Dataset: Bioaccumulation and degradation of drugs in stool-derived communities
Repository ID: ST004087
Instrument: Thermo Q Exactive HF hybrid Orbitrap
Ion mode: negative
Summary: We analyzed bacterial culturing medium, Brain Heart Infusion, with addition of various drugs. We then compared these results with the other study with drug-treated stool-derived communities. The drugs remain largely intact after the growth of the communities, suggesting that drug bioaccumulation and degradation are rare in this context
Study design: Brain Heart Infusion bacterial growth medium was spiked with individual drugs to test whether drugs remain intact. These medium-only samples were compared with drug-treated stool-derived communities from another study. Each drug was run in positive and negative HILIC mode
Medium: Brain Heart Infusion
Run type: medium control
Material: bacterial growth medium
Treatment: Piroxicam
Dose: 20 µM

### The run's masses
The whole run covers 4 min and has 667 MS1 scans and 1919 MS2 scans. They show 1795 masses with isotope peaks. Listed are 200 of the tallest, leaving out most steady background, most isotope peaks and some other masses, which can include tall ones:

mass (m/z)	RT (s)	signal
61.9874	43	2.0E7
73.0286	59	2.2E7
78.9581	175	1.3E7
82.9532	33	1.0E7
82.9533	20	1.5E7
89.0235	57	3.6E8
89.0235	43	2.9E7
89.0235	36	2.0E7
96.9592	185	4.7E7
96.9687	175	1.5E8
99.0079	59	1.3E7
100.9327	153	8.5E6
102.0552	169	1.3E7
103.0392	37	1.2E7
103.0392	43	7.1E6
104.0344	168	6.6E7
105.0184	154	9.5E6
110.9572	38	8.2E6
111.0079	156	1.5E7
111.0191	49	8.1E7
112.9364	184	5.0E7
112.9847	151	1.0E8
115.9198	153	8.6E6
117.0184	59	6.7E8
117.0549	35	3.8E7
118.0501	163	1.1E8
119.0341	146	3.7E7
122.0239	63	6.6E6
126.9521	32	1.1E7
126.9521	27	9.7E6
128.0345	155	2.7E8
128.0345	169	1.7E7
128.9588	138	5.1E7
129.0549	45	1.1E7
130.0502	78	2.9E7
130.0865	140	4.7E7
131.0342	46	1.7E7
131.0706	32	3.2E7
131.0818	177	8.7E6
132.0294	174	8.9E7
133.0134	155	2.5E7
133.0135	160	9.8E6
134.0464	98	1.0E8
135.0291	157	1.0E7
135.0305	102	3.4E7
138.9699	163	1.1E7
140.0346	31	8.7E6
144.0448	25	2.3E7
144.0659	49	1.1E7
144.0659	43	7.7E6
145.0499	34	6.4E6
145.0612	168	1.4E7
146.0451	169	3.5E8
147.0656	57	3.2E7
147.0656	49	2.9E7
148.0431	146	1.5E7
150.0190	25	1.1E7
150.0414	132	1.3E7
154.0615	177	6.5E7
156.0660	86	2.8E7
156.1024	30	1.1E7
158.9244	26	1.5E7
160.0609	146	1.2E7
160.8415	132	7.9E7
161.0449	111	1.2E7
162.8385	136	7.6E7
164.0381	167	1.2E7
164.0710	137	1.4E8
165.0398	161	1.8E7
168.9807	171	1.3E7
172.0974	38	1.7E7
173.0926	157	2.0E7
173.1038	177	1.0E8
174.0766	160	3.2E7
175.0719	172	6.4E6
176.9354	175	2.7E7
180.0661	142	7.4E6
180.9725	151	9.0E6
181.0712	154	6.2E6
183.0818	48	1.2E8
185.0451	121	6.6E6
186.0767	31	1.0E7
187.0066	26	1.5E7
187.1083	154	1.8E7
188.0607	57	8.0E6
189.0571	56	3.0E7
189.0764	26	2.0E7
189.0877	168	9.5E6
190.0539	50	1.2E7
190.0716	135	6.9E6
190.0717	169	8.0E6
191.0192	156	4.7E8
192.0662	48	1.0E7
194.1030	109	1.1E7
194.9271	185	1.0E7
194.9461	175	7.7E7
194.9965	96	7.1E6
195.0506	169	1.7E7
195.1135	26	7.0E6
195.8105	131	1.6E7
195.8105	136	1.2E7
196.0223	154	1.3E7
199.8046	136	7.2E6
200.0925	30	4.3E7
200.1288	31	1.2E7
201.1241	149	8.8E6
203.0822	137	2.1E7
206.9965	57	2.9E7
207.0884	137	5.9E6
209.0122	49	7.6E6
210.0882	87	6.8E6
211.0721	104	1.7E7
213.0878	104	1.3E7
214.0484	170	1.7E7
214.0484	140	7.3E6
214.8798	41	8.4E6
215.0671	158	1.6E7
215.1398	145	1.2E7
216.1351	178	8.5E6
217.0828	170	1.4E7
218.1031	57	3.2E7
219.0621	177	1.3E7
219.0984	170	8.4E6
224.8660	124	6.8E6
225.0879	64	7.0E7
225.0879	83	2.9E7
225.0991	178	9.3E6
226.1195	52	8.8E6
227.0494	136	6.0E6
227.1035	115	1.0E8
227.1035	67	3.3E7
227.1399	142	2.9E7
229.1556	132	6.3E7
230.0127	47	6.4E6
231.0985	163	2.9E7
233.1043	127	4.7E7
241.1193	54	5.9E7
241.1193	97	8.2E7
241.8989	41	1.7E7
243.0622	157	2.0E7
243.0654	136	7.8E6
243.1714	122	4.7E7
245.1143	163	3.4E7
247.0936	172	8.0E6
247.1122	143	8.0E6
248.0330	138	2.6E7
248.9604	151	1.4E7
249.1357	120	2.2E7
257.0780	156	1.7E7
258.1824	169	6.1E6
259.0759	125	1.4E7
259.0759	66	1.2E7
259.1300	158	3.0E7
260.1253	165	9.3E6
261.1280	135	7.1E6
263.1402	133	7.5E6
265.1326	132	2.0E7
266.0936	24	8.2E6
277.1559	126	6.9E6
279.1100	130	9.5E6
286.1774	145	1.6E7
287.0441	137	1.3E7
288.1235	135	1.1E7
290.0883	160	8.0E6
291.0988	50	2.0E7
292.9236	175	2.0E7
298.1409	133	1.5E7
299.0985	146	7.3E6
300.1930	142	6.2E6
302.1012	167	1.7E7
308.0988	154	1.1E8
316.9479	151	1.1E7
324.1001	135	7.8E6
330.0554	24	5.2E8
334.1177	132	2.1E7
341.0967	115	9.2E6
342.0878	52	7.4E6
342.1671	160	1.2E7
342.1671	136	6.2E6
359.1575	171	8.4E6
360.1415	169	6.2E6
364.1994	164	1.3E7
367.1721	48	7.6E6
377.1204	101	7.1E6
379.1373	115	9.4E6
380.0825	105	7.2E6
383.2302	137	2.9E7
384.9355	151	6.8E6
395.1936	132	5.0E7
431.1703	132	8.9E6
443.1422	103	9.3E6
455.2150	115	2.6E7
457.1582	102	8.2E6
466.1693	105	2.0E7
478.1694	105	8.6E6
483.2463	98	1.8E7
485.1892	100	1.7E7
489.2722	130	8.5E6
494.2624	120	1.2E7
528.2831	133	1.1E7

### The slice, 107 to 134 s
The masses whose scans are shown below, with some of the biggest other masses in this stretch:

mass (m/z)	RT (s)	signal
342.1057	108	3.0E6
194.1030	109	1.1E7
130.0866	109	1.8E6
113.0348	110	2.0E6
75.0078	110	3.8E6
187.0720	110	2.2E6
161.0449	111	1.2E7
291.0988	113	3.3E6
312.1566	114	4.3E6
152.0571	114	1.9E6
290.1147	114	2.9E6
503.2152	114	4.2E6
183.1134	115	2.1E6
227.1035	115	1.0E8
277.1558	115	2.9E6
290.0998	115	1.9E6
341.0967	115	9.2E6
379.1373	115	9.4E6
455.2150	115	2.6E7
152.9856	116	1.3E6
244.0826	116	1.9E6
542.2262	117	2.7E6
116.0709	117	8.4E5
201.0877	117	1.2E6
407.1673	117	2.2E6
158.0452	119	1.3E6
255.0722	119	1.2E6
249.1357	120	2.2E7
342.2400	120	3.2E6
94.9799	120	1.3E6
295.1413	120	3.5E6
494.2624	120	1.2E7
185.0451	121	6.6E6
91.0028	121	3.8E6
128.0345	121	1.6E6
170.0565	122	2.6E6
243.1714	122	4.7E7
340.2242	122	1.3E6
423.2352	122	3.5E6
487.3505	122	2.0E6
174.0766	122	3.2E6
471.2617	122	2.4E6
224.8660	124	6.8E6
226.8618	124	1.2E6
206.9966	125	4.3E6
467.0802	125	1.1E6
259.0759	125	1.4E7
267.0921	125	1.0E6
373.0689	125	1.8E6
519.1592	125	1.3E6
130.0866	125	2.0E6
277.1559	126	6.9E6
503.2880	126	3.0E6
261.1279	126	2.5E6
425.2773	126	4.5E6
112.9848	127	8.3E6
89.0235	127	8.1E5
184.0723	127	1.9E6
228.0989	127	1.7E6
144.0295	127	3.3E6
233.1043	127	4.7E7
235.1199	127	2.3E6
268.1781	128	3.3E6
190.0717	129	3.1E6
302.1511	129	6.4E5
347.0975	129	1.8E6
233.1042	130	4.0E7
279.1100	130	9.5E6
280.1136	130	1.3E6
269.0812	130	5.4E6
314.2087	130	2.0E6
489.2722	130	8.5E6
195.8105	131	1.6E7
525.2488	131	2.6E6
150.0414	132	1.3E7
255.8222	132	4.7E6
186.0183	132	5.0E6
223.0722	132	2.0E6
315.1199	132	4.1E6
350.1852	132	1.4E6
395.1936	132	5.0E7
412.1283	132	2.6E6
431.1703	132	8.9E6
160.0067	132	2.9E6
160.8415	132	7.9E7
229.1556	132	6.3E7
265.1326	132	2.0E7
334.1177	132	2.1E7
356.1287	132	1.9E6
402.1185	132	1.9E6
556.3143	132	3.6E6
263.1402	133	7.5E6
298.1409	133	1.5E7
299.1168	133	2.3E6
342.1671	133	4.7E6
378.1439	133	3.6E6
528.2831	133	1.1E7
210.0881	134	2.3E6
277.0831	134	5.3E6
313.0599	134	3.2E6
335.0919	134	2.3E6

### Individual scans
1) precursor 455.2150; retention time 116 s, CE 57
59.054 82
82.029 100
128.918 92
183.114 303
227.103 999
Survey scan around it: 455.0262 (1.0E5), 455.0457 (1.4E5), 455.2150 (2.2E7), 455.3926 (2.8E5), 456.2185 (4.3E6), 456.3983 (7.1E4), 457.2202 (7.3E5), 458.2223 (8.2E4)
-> Best ion formula, uncertain: C20H31N4O8-. Confidence 0.81.
Annotated peaks:
82.029 C4H4NO-
183.114 C9H15N2O2-
227.103 C10H15N2O4-

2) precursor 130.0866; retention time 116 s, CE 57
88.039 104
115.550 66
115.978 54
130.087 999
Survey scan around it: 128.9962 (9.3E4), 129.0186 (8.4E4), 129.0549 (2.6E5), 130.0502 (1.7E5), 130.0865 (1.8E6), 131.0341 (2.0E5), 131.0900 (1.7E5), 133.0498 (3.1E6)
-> Composition C6H12NO2-; not identified further. This scan alone may not settle the call.

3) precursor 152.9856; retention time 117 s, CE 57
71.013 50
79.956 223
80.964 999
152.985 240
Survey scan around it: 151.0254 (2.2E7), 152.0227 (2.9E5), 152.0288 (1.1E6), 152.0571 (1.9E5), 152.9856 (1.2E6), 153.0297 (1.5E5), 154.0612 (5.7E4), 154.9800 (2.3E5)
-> Tentatively 3-Sulfopropanoic acid, O=C(O)CCS(=O)(=O)O (C3H6O5S, [M-H]-). Confidence 0.58. Likely class: Organic sulfonic acids and derivatives.
Annotated peaks:
71.013 C3H3O2-
80.964 HO3S-
152.985 C3H5O5S- precursor
Candidates for C3H6O5S [M-H]-, with the chance of each:
3-Sulfopropanoic acid, O=C(O)CCS(=O)(=O)O 58%
3-hydroxy-2-oxopropane-1-sulfonic acid, O=C(CO)CS(=O)(=O)O 5%
other 37%

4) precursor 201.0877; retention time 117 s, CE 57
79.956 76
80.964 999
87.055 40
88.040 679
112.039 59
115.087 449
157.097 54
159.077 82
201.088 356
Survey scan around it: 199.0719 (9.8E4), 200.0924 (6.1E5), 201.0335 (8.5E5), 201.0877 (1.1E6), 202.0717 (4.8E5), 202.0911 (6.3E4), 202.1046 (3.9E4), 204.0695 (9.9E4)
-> Composition C8H13N2O4-; not identified further. Confidence 1.00. Likely class: Carboxylic acids and derivatives.
Annotated peaks:
87.055 C3H7N2O-
88.040 C3H6NO2-
112.039 C5H6NO2-
115.087 C5H11N2O-
157.097 C7H13N2O2-
159.077 C6H11N2O3-
201.088 C8H13N2O4- precursor

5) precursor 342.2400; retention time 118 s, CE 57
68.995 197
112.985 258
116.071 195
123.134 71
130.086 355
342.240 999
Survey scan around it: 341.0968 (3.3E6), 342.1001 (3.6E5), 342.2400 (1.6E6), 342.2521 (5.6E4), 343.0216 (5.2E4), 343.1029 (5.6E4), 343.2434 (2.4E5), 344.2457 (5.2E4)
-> C17H32N3O4-; most likely C17H33N3O4 as [M-H]-. No structure assigned. Confidence 0.91.
Annotated peaks:
116.071 C5H10NO2-
130.086 C6H12NO2-
342.240 C17H32N3O4- precursor

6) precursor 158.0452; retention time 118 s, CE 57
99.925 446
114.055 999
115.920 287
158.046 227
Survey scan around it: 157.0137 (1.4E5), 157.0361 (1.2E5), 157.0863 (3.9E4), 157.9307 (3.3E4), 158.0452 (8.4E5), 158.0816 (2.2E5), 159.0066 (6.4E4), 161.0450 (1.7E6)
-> Best ion formula, uncertain: C6H8NO4-. May be an in-source fragment. Confidence 0.80.
Annotated peaks:
114.055 C5H8NO2-
158.046 C6H8NO4- precursor

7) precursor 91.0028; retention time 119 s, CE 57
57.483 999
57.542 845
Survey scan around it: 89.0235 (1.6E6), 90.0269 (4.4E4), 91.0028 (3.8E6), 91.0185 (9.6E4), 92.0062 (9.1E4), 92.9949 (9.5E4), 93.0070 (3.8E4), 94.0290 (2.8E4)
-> Likely inorganic or metal-containing ion. This scan alone may not settle the call. Confidence 0.78.

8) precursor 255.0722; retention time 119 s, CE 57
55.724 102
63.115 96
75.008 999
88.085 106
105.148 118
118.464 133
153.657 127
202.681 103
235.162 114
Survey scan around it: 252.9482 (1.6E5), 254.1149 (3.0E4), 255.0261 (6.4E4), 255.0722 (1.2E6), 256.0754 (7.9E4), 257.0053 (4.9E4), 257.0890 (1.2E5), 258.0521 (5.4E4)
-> Best ion formula, uncertain: C8H15O9-. Confidence 0.69.
Annotated peaks:
75.008 C2H3O3-

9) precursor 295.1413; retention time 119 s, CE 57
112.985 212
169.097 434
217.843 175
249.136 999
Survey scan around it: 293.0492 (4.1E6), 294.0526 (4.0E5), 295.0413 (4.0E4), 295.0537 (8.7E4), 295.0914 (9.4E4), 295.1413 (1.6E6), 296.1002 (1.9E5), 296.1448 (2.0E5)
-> Best ion formula, uncertain: C13H19N4O4-. Confidence 0.73.
Annotated peaks:
169.097 C8H13N2O2-
249.136 C12H17N4O2-

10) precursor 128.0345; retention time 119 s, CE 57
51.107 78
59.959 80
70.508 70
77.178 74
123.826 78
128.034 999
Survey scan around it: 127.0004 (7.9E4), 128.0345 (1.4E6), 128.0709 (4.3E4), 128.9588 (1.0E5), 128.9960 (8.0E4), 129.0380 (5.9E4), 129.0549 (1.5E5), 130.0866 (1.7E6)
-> Best ion formula, uncertain: C5H6NO3-. This scan alone may not settle the call.

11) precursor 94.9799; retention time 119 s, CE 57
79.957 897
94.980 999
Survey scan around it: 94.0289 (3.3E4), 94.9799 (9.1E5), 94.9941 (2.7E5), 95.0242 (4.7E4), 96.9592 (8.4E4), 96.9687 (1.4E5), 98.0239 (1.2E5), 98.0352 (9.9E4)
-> Likely Methanesulfonic acid, CS(=O)(=O)O (CH4O3S, [M-H]-). This scan alone may not settle the call. Confidence 0.76.
Candidates for CH4O3S [M-H]-, with the chance of each:
Methanesulfonic acid, CS(=O)(=O)O 76%
other 24%

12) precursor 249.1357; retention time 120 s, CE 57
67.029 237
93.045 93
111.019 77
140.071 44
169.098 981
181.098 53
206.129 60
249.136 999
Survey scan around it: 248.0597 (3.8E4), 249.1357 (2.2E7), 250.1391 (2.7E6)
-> Tentatively Cyclo(histidyl-leucyl), CC(C)CC1NC(=O)C(Cc2cnc[nH]2)NC1=O or a related isomer (C12H18N4O2, [M-H]-). Confidence 0.67. Likely class: Carboxylic acids and derivatives.
Annotated peaks:
67.029 C3H3N2-
93.045 C5H5N2-
111.019 C4H3N2O2-
140.071 C7H10NO2-
169.098 C8H13N2O2-
181.098 C9H13N2O2-
206.129 C11H16N3O-
249.136 C12H17N4O2- precursor

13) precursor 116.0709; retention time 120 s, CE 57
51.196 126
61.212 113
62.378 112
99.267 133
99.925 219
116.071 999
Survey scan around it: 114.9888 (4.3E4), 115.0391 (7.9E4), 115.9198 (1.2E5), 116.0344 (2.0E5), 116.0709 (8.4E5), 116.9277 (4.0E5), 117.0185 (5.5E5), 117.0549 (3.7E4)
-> Composition C5H10NO2-; not identified further. This scan alone may not settle the call.

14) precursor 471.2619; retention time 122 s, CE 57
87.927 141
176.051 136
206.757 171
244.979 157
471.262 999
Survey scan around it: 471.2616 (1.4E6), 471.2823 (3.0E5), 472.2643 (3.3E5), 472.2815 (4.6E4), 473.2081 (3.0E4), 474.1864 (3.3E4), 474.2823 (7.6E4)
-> Best ion formula, uncertain: C25H35N4O5-. This ion alone may not settle the call.

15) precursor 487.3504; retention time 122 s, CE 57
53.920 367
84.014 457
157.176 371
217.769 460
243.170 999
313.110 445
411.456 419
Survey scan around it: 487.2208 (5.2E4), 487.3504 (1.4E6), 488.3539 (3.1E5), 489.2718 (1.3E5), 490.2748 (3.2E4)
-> Composition C24H47N4O6-; not identified further. This ion alone may not settle the call. Some main peaks are unassigned, so the spectrum may be mixed.

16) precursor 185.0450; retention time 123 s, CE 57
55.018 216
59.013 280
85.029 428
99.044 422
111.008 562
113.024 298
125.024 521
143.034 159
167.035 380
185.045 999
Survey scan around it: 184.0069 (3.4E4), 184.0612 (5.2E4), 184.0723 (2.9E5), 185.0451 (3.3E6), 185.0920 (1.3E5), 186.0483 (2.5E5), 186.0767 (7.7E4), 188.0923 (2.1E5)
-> Best ion formula, uncertain: C8H9O5-. The call may need more than this one scan. Confidence 0.53.
Annotated peaks:
55.018 C3H3O-
59.013 C2H3O2-
85.029 C4H5O2-
99.044 C5H7O2-
111.008 C5H3O3-
113.024 C5H5O3-
125.024 C6H5O3-
143.034 C6H7O4-
167.035 C8H7O4-
185.045 C8H9O5- precursor

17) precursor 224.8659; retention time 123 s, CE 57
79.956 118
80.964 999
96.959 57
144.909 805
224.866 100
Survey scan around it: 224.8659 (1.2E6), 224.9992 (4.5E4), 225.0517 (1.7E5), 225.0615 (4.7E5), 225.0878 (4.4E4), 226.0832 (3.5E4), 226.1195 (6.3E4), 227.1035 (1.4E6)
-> Likely inorganic or metal-containing ion. Confidence 0.80.

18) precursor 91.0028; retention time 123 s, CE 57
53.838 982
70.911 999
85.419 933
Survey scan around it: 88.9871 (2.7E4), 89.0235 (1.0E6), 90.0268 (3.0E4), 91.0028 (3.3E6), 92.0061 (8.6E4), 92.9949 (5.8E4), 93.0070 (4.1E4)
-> Likely inorganic or metal-containing ion. This scan alone may not settle the call. Confidence 0.78.

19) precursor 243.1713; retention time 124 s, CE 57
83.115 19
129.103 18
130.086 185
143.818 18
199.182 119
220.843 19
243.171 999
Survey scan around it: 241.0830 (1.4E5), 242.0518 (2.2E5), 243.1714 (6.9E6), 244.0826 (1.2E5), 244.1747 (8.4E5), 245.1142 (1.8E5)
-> C12H23N2O3-; most likely C12H24N2O3 as [M-H]-. No structure assigned. Confidence 0.98. Likely class: Carboxylic acids and derivatives.
Annotated peaks:
129.103 C6H13N2O-
130.086 C6H12NO2-
199.182 C11H23N2O-
243.171 C12H23N2O3- precursor

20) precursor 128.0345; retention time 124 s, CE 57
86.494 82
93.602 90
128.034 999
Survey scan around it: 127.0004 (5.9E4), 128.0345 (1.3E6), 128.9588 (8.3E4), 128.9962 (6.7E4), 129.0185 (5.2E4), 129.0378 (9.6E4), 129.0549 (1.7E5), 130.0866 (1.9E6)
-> Best ion formula, uncertain: C5H6NO3-. This scan alone may not settle the call.

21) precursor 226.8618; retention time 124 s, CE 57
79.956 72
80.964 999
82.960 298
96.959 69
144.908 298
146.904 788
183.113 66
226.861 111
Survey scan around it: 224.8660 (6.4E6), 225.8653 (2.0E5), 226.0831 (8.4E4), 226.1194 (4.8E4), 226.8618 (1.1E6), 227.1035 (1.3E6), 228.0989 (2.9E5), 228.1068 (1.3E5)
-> Likely inorganic or metal-containing ion. Confidence 0.80. The spectrum may be mixed.

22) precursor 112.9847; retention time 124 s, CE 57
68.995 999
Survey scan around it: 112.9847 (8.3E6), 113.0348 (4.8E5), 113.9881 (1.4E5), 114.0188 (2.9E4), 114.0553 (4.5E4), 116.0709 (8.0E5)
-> Likely Trifluoroacetic acid, O=C(O)C(F)(F)F (C2HF3O2, [M-H]-). Confidence 0.77. Likely class: Carboxylic acids and derivatives. This scan alone may not settle the call.
Annotated peaks:
68.995 CF3-
Candidates for C2HF3O2 [M-H]-, with the chance of each:
Trifluoroacetic acid, O=C(O)C(F)(F)F 77%
other 23%

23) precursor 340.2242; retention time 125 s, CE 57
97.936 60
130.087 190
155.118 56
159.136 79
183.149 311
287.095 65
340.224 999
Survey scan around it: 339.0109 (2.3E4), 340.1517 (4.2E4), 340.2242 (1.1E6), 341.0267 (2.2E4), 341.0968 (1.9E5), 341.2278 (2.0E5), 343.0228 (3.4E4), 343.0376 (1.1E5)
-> C17H30N3O4-; most likely C17H31N3O4 as [M-H]-. No structure assigned. Confidence 0.96.
Annotated peaks:
130.087 C6H12NO2-
155.118 C8H15N2O-
183.149 C10H19N2O-
340.224 C17H30N3O4- precursor
Candidates for C17H31N3O4 [M-H]-, with the chance of each:
diprotin A, CCC(C)C(N)C(=O)N1CCCC1C(=O)NC(C(=O)O)C(C)CC 13%
Leu-Pro-Ile, CCC(C)C(NC(=O)C1CCCN1C(=O)C(N)CC(C)C)C(=O)O 7%
Ile-Pro-Leu, CCC(C)C(N)C(=O)N1CCCC1C(=O)NC(CC(C)C)C(=O)O 4%
Leu-Pro-Leu, CC(C)CC(N)C(=O)N1CCCC1C(=O)NC(CC(C)C)C(=O)O 3%
other 73%

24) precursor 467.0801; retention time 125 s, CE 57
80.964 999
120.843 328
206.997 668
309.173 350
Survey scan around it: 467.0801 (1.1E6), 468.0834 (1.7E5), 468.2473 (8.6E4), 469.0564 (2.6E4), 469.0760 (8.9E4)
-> Likely inorganic or metal-containing ion. This scan alone may not settle the call. Confidence 0.78.

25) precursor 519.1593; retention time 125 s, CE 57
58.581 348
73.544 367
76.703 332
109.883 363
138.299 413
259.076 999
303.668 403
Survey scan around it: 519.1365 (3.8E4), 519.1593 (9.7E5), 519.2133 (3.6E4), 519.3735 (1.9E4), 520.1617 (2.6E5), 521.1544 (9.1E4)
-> Composition C20H31N4O8S2-; not identified further. This ion alone may not settle the call. Some main peaks are unassigned, so the spectrum may be mixed.

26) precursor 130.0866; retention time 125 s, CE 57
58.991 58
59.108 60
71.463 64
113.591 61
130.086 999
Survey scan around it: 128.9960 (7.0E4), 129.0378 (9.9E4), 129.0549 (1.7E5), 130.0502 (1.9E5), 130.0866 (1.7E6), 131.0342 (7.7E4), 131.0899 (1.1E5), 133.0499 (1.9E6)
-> Best ion formula, uncertain: C6H12NO2-. This scan alone may not settle the call.

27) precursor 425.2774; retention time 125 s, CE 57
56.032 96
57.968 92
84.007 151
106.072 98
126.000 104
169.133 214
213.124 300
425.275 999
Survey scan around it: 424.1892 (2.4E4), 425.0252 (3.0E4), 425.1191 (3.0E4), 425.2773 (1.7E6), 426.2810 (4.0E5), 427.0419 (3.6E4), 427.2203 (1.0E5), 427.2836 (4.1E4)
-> C21H37N4O5-; most likely C21H38N4O5 as [M-H]-. No structure assigned. Confidence 0.85. Likely class: Polypeptides.
Annotated peaks:
169.133 C9H17N2O-
213.124 C10H17N2O3-
425.275 C21H37N4O5- precursor
Candidates for C21H38N4O5 [M-H]-, with the chance of each:
CC(C)CC(NC(=O)C(N)C(C)C)C(=O)N1CCCC1C(=O)NC(C(=O)O)C(C)C 5%
CCC(C)C(NC(=O)C(N)C(C)C)C(=O)N1CCCC1C(=O)NC(C(=O)O)C(C)C (in silico) 4%
CC(C)CC(N)C(=O)NC(C(=O)N1CCCC1C(=O)NC(C(=O)O)C(C)C)C(C)C (in silico) 3%
CCC(C)C(N)C(=O)NC(C(=O)N1CCCC1C(=O)NC(C(=O)O)C(C)C)C(C)C (in silico) 3%
other 85%

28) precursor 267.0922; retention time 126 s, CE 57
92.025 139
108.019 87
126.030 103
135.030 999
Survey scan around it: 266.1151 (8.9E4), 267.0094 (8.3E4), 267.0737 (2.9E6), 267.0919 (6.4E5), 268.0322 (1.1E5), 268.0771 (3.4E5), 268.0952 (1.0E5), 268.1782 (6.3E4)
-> Best ion formula, uncertain: C11H15N4O2S-. Confidence 0.58. The spectrum may be mixed.
Annotated peaks:
92.025 C4H2N3-
108.019 C4H2N3O-
126.030 C4H4N3O2-
135.030 C5H3N4O-
Candidates for C11H16N4O2S [M-H]-, with the chance of each:
CSCCC1NC(=O)C(Cc2cnc[nH]2)NC1=O (in silico) 14%
other 86%

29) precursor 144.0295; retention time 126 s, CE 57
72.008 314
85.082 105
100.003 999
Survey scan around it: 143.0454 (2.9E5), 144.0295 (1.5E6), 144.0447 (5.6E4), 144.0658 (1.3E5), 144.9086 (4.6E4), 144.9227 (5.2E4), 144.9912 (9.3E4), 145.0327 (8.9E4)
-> C5H6NO4-; most likely C5H7NO4 as [M-H]-. No structure assigned. Confidence 0.84.
Annotated peaks:
72.008 C2H2NO2-
100.003 C3H2NO3-

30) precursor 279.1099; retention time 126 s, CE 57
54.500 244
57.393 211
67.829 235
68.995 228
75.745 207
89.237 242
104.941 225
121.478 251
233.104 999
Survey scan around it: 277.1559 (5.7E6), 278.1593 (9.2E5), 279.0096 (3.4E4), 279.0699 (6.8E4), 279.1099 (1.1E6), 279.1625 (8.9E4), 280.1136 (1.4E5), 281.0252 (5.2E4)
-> Composition C12H15N4O4-; not identified further. This scan alone may not settle the call. Some main peaks are unassigned, so the spectrum may be mixed.

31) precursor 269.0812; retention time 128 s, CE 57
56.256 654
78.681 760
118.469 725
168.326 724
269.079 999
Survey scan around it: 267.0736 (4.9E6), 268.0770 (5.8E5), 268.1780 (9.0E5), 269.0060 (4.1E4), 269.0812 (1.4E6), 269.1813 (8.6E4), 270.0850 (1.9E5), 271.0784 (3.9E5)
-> Comes out with scan 30, and the two masses fit one molecule, C11H14N4O2, as [M+HCOO]- there and [M+Cl]- here. So this ion is probably C11H14ClN4O2-.

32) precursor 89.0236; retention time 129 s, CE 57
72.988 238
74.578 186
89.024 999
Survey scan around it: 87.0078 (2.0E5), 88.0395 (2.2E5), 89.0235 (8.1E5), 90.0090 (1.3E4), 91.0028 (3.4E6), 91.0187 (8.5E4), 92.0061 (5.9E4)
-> Composition C3H5O3-; not identified further. This scan alone may not settle the call.

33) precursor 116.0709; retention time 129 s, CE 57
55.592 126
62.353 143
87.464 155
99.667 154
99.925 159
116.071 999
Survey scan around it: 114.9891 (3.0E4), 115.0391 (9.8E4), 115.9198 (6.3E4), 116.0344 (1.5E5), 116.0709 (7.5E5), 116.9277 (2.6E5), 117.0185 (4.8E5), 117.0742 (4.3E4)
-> Composition C5H10NO2-; not identified further. This scan alone may not settle the call.

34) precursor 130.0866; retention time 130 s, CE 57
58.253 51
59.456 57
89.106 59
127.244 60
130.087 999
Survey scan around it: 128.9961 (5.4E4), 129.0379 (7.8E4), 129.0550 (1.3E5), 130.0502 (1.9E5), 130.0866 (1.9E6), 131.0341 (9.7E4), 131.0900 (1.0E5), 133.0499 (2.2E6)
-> Best ion formula, uncertain: C6H12NO2-. This scan alone may not settle the call.

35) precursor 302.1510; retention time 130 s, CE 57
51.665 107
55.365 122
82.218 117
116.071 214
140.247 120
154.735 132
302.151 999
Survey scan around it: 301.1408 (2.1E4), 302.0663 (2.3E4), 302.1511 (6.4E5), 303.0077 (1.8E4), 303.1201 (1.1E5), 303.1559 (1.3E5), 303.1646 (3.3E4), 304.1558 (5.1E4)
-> Best ion formula, uncertain: C16H20N3O3-. This scan alone may not settle the call.

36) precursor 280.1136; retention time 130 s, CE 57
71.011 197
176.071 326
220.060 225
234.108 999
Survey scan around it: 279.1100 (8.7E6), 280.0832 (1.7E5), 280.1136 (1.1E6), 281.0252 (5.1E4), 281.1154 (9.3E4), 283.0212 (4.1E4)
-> Best ion formula, uncertain: C12H15N4O4-. What was isolated is the M+1 isotope of that ion.

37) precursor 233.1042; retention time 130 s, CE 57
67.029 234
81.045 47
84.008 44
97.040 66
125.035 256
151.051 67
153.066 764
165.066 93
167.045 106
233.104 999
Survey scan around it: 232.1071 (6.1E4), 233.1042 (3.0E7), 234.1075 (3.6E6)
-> Comes out with scan 30, and the two masses fit one molecule, C11H14N4O2, as [M+HCOO]- there and [M-H]- here. Level 3: C11H14N4O2 | [M-H]- | Cyclo(his-pro) or isomer | C1(=O)C(Cc2cnc[nH]2)NC(=O)C2CCCN12.
Annotated peaks:
67.029 C3H3N2-
81.045 C4H5N2-
84.008 C3H2NO2-
97.040 C4H5N2O-
125.035 C5H5N2O2-
151.051 C7H7N2O2-
153.066 C7H9N2O2-
165.066 C8H9N2O2-
233.104 C11H13N4O2- precursor

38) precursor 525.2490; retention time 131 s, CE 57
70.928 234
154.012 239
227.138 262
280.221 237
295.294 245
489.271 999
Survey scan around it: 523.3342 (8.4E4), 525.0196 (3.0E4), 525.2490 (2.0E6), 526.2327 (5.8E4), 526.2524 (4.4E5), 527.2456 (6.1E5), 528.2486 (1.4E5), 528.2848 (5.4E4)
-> C25H38ClN4O6-; most likely C25H38N4O6 as [M+Cl]-. No structure assigned. This ion alone may not settle the call. Confidence 0.74.
Annotated peaks:
227.138 C11H19N2O3-
280.221 C12H30N3O4-
489.271 C25H37N4O6-

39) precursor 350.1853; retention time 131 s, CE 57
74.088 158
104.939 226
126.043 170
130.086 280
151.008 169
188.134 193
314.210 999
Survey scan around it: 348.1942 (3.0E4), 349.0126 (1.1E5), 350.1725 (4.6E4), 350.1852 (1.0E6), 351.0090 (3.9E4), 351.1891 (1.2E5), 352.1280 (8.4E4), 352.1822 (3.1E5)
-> Best ion formula, uncertain: C15H29ClN3O4-. This scan alone may not settle the call.

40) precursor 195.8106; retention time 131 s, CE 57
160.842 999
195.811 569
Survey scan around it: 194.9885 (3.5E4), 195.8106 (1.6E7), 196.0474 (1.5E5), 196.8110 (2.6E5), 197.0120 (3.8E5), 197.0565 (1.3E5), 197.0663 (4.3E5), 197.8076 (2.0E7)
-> Likely inorganic or metal-containing ion. This scan alone may not settle the call. Confidence 0.78.

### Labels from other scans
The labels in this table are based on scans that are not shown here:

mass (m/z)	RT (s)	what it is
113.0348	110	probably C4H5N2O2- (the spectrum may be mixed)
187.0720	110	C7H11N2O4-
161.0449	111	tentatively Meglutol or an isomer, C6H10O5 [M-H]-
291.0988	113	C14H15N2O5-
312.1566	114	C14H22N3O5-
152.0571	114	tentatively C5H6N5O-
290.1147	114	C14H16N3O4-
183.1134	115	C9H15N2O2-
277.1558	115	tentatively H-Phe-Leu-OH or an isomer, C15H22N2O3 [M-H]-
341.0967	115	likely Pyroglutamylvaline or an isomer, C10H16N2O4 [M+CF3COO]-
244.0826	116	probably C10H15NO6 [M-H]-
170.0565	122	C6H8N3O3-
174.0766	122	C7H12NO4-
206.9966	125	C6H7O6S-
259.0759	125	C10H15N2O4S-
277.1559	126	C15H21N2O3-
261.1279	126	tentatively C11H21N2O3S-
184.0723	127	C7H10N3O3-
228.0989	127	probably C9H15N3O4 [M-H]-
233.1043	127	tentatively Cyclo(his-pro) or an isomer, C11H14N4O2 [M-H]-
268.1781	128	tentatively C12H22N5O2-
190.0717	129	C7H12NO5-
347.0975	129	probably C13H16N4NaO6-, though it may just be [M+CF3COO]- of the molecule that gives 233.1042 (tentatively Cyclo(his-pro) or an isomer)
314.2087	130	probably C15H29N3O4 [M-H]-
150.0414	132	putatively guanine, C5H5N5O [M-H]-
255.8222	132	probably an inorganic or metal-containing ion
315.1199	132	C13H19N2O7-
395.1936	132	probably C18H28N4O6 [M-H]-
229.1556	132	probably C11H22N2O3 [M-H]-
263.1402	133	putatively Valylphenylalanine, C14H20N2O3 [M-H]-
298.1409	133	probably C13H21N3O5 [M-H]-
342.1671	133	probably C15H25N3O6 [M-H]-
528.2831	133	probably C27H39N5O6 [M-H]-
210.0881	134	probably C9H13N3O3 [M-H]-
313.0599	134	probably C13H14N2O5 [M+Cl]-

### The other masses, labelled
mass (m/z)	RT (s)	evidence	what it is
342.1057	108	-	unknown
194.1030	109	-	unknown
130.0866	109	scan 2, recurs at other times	probably C6H12NO2- (perhaps background, or a peak's tail)
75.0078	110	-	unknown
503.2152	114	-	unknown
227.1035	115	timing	probably [M-H]- of the molecule that gives 341.0967 (likely Pyroglutamylvaline or an isomer)
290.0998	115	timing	probably [M+NO3]- of the molecule that gives 341.0967 (likely Pyroglutamylvaline or an isomer)
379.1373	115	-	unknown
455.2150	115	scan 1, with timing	probably [2M-H]- of the molecule that gives 341.0967 (likely Pyroglutamylvaline or an isomer)
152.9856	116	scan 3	tentatively 3-Sulfopropanoic acid, C3H6O5S [M-H]-
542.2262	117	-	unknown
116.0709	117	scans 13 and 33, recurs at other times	probably C5H10NO2- (perhaps background, or a peak's tail)
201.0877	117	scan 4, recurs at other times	C8H13N2O4- (perhaps background, or a peak's tail)
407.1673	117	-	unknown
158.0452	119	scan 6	tentatively C6H8NO4-
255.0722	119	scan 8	tentatively C8H15O9-
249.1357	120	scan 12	tentatively Cyclo(histidyl-leucyl) or an isomer, C12H18N4O2 [M-H]-
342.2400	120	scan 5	probably C17H33N3O4 [M-H]-
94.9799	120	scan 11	likely Methanesulfonic acid, CH4O3S [M-H]-, usually a lab contaminant
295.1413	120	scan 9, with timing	probably [M+HCOO]- of the molecule that gives 249.1357 (tentatively Cyclo(histidyl-leucyl) or an isomer)
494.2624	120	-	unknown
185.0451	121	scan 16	tentatively C8H9O5-
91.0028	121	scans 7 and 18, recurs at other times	probably an inorganic or metal-containing ion (perhaps background, or a peak's tail)
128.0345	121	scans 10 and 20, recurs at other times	tentatively C5H6NO3- (perhaps background, or a peak's tail)
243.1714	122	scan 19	probably C12H24N2O3 [M-H]-
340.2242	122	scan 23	probably C17H31N3O4 [M-H]-
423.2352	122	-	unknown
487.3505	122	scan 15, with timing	probably [2M-H]- of the molecule that gives 243.1714 (C12H24N2O3)
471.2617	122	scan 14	tentatively C25H35N4O5-
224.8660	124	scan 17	probably an inorganic or metal-containing ion
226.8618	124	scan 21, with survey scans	probably an isotope peak of 224.8660
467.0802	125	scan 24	probably an inorganic or metal-containing ion
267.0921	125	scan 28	tentatively C11H15N4O2S- (the spectrum may be mixed)
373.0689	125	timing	probably [M+CF3COO]- of the molecule that gives 259.0759 (C10H16N2O4S)
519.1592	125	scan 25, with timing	probably [2M-H]- of the molecule that gives 259.0759 (C10H16N2O4S)
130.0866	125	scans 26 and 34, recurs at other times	tentatively C6H12NO2- (perhaps background, or a peak's tail)
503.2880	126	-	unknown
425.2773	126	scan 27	probably C21H38N4O5 [M-H]-
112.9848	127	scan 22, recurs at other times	likely Trifluoroacetic acid, C2HF3O2 [M-H]-, usually a lab contaminant (perhaps background, or a peak's tail)
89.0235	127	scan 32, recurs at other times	probably C3H5O3- (perhaps background, or a peak's tail)
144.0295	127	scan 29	probably C5H7NO4 [M-H]-
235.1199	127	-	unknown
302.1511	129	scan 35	tentatively C16H20N3O3-
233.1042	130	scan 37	tentatively Cyclo(his-pro) or an isomer, C11H14N4O2 [M-H]-
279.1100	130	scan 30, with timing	probably [M+HCOO]- of the molecule that gives 233.1042 (tentatively Cyclo(his-pro) or an isomer)
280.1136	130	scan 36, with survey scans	probably an isotope peak of 279.1100
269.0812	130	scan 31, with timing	probably [M+Cl]- of the molecule that gives 233.1042 (tentatively Cyclo(his-pro) or an isomer)
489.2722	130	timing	probably [M-H]- of the molecule that gives 525.2488 (C25H38N4O6)
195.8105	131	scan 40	probably an inorganic or metal-containing ion
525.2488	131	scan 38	probably C25H38N4O6 [M+Cl]-
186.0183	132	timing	probably [M+Cl]- of the molecule that gives 150.0414 (putatively guanine)
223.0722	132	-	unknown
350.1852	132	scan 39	tentatively C15H29ClN3O4-
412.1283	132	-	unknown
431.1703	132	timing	probably [M+Cl]- of the molecule that gives 395.1936 (C18H28N4O6)
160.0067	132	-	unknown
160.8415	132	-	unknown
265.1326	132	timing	probably [M+Cl]- of the molecule that gives 229.1556 (C11H22N2O3)
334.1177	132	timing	probably [M+Cl]- of the molecule that gives 298.1409 (C13H21N3O5)
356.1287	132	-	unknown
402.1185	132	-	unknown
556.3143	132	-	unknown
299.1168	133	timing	probably [M+Cl]- of the molecule that gives 263.1402 (putatively Valylphenylalanine)
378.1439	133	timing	probably [M+Cl]- of the molecule that gives 342.1671 (C15H25N3O6)
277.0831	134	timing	probably [M-H]- of the molecule that gives 313.0599 (C13H14N2O5)
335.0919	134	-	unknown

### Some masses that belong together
- At 115 s, 4 masses probably come from one molecule, likely Pyroglutamylvaline or an isomer (C10H16N2O4): 341.0967 [M+CF3COO]-, 227.1035 [M-H]-, 290.0998 [M+NO3]- and 455.2150 [2M-H]-.
- At 120 s, 2 masses probably come from one molecule, tentatively Cyclo(histidyl-leucyl) or an isomer (C12H18N4O2): 249.1357 [M-H]- and 295.1413 [M+HCOO]-.
- At 122 s, 2 masses probably come from one molecule, C12H24N2O3: 243.1714 [M-H]- and 487.3505 [2M-H]-.
- At 125 s, 3 masses probably come from one molecule, C10H16N2O4S: 259.0759 [M-H]-, 373.0689 [M+CF3COO]- and 519.1592 [2M-H]-.
- At 130 s, 3 masses probably come from one molecule, tentatively Cyclo(his-pro) or an isomer (C11H14N4O2): 233.1042 [M-H]-, 279.1100 [M+HCOO]- and 269.0812 [M+Cl]-.
- At 131 s, 2 masses probably come from one molecule, C25H38N4O6: 525.2488 [M+Cl]- and 489.2722 [M-H]-.
- At 132 s, 2 masses probably come from one molecule, putatively guanine (C5H5N5O): 150.0414 [M-H]- and 186.0183 [M+Cl]-.
- At 132 s, 2 masses probably come from one molecule, C18H28N4O6: 395.1936 [M-H]- and 431.1703 [M+Cl]-.
- At 132 s, 2 masses probably come from one molecule, C11H22N2O3: 229.1556 [M-H]- and 265.1326 [M+Cl]-.
- At 133 s, 2 masses probably come from one molecule, putatively Valylphenylalanine (C14H20N2O3): 263.1402 [M-H]- and 299.1168 [M+Cl]-.
- At 133 s, 2 masses probably come from one molecule, C13H21N3O5: 298.1409 [M-H]- and 334.1177 [M+Cl]-.
- At 133 s, 2 masses probably come from one molecule, C15H25N3O6: 342.1671 [M-H]- and 378.1439 [M+Cl]-.
- At 134 s, 2 masses probably come from one molecule, C13H14N2O5: 313.0599 [M+Cl]- and 277.0831 [M-H]-.